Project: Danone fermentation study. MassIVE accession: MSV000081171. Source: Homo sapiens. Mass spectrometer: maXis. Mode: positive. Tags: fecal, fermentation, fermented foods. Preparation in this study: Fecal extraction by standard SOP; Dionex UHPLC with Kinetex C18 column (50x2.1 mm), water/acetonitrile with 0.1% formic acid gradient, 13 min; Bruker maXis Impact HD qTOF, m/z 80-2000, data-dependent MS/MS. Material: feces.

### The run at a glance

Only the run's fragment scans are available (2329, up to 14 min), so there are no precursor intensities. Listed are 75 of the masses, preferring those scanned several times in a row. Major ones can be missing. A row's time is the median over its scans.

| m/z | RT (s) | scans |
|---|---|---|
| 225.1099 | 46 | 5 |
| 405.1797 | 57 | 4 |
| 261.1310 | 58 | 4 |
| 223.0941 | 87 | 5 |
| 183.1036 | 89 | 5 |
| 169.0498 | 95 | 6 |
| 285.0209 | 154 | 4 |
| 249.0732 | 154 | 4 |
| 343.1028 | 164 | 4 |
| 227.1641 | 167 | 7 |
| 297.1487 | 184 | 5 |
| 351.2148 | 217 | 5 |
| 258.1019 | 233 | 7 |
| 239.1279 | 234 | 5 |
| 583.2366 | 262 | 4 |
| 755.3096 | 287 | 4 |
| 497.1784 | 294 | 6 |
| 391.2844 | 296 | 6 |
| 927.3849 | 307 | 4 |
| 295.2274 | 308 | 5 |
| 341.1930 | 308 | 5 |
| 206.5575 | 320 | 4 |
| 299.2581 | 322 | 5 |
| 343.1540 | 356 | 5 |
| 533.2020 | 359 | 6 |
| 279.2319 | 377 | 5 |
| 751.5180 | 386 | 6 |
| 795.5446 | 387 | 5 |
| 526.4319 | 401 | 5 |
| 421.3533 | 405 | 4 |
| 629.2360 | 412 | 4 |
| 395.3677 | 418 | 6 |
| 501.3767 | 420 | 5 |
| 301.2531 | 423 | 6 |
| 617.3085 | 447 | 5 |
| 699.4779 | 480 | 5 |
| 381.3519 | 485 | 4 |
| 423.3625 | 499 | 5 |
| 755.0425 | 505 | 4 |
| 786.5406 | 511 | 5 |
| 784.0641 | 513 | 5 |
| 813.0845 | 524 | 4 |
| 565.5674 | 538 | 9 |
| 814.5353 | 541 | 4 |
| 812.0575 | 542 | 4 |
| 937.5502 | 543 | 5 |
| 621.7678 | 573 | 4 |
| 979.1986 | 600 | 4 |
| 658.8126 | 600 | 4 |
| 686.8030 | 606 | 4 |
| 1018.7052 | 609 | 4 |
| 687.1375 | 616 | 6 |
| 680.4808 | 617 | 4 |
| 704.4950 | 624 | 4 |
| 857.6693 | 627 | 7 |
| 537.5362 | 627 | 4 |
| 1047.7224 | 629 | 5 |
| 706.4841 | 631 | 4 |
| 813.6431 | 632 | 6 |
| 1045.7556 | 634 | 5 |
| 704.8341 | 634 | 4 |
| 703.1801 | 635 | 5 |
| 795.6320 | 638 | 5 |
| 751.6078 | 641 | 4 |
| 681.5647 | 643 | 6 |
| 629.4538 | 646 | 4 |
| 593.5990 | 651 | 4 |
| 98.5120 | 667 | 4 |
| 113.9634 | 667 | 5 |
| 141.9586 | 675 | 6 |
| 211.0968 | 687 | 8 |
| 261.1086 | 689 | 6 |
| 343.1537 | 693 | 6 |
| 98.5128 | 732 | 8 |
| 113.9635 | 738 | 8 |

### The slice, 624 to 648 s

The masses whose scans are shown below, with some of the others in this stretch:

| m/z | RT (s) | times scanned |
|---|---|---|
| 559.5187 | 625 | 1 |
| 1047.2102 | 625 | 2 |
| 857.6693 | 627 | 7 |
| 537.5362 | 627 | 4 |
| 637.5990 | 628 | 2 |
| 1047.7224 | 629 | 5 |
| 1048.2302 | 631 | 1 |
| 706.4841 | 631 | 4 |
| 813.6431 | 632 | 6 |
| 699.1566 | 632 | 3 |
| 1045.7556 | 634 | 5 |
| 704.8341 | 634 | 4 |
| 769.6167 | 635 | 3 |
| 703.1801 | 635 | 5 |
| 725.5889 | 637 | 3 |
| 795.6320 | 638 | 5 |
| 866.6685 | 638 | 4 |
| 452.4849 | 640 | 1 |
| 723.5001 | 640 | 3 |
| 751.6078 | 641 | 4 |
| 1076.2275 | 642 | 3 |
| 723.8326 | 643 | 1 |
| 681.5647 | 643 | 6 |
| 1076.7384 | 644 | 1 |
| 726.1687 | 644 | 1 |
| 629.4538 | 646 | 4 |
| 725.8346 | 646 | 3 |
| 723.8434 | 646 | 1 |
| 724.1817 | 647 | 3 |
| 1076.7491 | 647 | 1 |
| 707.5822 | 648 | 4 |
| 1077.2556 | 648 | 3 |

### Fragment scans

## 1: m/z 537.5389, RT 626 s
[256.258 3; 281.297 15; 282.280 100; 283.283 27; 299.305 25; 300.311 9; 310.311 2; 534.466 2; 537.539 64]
Tentatively N-[2-(hexadecanoylamino)ethyl]hexadecanamide, CCCCCCCCCCCCCCCC(=O)NCCNC(=O)CCCCCCCCCCCCCCC or a related isomer (C34H68N2O2, [M+H]+). (p = 0.62). Likely class: Fatty Acyls.
Peak formulas, by exact mass: 537.539 precursor | 299.305 C18H39N2O+ | 282.280 C18H36NO+ | 281.297 C18H37N2+

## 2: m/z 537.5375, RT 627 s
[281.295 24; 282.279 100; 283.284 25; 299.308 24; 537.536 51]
Tentatively N-[2-(hexadecanoylamino)ethyl]hexadecanamide, CCCCCCCCCCCCCCCC(=O)NCCNC(=O)CCCCCCCCCCCCCCC or a related isomer (C34H68N2O2, [M+H]+). (p = 0.68). Likely class: Fatty Acyls.
Peak formulas, by exact mass: 537.536 precursor | 282.279 C18H36NO+ | 281.295 C18H37N2+

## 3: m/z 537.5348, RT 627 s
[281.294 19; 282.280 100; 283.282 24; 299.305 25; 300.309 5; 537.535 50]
Tentatively N-[2-(hexadecanoylamino)ethyl]hexadecanamide, CCCCCCCCCCCCCCCC(=O)NCCNC(=O)CCCCCCCCCCCCCCC or a related isomer (C34H68N2O2, [M+H]+). (p = 0.68). Likely class: Fatty Acyls.
Peak formulas, by exact mass: 537.535 precursor | 299.305 C18H39N2O+ | 282.280 C18H36NO+ | 281.294 C18H37N2+

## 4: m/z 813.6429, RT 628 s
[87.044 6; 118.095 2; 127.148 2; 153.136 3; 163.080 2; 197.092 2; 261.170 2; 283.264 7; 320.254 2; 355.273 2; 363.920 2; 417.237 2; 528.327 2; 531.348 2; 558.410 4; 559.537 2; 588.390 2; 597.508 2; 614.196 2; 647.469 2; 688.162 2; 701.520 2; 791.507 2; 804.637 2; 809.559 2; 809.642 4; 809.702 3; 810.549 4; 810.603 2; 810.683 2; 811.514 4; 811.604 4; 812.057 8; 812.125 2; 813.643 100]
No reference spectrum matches. No confident formula. Small ions: 127.148 C9H19+, 87.044 C4H7O2+.

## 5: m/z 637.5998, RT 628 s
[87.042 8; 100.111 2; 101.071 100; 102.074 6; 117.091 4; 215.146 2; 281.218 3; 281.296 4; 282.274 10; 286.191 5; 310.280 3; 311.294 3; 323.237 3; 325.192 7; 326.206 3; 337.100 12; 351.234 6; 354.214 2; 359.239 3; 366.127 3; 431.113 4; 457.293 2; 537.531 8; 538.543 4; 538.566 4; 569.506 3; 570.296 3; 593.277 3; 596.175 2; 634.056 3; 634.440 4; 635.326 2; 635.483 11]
Likely inorganic or metal-containing ion. A better scan would help confirm this. (p = 0.78)

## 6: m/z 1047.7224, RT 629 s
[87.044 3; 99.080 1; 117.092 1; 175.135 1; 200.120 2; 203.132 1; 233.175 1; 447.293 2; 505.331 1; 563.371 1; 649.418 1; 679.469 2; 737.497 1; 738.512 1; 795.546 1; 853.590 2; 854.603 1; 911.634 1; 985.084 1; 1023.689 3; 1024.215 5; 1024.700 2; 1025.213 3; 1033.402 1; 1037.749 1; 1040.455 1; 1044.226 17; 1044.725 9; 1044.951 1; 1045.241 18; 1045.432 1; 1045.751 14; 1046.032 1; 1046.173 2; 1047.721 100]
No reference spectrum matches. No confident formula. Small ions: 117.092 C6H13O2+, 87.044 C4H7O2+.

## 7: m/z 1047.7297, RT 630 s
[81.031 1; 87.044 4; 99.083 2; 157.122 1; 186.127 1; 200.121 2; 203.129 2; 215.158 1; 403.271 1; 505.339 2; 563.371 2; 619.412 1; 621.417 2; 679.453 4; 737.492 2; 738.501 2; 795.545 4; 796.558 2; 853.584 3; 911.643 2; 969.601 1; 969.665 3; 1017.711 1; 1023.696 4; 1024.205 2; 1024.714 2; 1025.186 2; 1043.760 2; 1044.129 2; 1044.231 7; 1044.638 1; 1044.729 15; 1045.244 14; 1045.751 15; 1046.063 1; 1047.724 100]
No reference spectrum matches. No confident formula. Small ions: 157.122 C9H17O2+, 87.044 C4H7O2+.

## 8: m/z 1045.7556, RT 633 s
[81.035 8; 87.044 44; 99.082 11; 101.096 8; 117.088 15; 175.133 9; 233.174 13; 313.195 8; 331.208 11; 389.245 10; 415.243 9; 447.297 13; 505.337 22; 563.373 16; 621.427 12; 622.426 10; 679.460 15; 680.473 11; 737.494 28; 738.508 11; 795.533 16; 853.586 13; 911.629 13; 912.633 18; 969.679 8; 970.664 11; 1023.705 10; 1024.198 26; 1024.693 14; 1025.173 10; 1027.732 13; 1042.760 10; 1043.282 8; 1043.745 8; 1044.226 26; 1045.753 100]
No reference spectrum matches. No confident formula. Small ions: 101.096 C6H13O+, 87.044 C4H7O2+.

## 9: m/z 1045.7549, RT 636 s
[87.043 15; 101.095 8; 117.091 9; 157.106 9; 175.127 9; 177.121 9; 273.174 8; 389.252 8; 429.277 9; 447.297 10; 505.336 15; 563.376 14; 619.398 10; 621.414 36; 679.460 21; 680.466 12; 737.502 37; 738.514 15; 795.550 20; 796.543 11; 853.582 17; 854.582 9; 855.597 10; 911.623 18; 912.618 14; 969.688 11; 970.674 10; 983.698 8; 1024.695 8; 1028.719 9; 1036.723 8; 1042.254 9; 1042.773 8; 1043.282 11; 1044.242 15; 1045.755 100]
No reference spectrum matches. No confident formula. Small ions: 117.091 C6H13O2+, 87.043 C4H7O2+.

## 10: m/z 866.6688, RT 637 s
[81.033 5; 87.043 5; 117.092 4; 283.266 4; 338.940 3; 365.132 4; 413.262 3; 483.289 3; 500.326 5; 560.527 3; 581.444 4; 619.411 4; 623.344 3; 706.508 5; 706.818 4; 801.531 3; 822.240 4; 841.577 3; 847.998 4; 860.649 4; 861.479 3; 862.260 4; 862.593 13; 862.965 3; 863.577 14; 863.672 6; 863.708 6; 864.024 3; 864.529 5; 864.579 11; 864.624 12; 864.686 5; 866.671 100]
Ion formula probably C48H93NNaO10+. Another ion of the same compound would help confirm this.

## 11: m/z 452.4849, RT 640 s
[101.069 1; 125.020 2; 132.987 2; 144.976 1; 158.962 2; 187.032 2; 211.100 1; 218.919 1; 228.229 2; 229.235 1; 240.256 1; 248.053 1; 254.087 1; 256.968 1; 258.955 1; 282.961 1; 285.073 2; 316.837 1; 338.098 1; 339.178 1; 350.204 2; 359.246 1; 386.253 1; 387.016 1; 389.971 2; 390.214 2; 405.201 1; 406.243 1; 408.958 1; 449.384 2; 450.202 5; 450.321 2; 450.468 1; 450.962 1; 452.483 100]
Ion formula probably C30H62NO+. A better scan would help confirm this.

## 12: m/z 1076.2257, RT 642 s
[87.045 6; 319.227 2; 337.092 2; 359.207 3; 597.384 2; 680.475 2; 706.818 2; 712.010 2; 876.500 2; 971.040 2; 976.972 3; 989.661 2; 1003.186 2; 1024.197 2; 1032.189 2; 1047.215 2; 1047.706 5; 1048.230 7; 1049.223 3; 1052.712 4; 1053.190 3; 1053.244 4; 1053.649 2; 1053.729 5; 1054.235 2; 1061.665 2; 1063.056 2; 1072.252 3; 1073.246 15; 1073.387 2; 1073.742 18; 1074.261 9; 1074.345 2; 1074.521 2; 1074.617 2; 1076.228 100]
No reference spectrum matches. No confident formula. Mass differences fit CO to 1048.230. Small ions: 87.045 C4H7O2+.

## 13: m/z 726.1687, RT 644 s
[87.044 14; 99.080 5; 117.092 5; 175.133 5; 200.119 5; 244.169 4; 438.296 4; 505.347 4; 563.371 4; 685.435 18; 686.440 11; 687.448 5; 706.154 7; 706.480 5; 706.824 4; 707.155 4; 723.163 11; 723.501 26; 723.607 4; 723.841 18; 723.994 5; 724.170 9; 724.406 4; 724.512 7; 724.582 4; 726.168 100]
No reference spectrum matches. No confident formula. Small ions: 117.092 C6H13O2+, 87.044 C4H7O2+.

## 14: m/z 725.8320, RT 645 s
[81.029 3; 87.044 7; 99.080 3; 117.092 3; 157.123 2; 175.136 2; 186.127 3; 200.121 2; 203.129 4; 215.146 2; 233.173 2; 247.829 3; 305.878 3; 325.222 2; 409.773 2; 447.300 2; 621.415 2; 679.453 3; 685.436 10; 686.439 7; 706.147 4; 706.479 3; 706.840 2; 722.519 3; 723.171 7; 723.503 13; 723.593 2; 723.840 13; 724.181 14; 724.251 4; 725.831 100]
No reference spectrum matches. No confident formula. Small ions: 157.123 C9H17O2+, 117.092 C6H13O2+, 87.044 C4H7O2+.

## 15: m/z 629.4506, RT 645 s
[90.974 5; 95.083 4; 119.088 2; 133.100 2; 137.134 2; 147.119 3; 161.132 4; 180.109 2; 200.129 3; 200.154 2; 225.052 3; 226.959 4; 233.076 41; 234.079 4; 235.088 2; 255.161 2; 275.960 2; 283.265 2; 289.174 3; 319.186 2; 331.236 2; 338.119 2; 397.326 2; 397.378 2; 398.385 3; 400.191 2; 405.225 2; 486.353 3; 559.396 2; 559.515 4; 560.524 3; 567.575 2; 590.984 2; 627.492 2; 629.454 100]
Ion formula probably C37H61N2O6+. A better scan would help confirm this. (p = 0.76).
Peak formulas, by exact mass: 629.454 precursor | 559.396 C34H55O6+ (loss of C3H6N2) | 405.225 C23H33O6+ | 397.378 C24H49N2O2+ | 331.236 C20H31N2O2+ | 319.186 C14H27N2O6+ | 289.174 C13H25N2O5+ | 233.076 C8H13N2O6+ | 200.129 C10H18NO3+ | 161.132 C12H17+

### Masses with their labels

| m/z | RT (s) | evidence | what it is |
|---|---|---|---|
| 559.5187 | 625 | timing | probably [M+Na]+ of the molecule that gives 537.5362 (tentatively N-[2-(hexadecanoylamino)ethyl]hexadecanamide or an isomer), usually a lab contaminant |
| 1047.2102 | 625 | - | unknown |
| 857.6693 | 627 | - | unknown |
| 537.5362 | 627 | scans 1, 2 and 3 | tentatively N-[2-(hexadecanoylamino)ethyl]hexadecanamide or an isomer, C34H68N2O2 [M+H]+, usually a lab contaminant |
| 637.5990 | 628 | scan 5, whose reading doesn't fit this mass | unknown |
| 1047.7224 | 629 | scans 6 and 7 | unknown |
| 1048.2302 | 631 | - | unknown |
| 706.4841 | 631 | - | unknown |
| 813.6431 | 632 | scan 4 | unknown |
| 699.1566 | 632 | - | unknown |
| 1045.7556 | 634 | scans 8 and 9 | unknown |
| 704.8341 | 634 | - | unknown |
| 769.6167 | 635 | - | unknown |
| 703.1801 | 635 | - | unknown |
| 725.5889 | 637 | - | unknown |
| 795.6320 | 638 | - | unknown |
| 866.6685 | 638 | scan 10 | tentatively C48H93NNaO10+ |
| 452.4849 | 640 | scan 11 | tentatively C30H62NO+ |
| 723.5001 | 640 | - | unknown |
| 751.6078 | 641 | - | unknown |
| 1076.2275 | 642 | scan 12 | unknown |
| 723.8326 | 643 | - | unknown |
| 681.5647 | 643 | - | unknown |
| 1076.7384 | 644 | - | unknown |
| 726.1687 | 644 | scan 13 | unknown |
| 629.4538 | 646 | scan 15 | tentatively C37H61N2O6+ |
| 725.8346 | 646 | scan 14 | unknown |
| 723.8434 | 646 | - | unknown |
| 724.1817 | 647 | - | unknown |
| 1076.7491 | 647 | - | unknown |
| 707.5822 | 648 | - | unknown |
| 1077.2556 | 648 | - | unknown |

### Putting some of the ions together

- At 627 s, 2 masses probably come from one molecule, tentatively N-[2-(hexadecanoylamino)ethyl]hexadecanamide or an isomer (C34H68N2O2), usually a lab contaminant: 537.5362 [M+H]+ and 559.5187 [M+Na]+.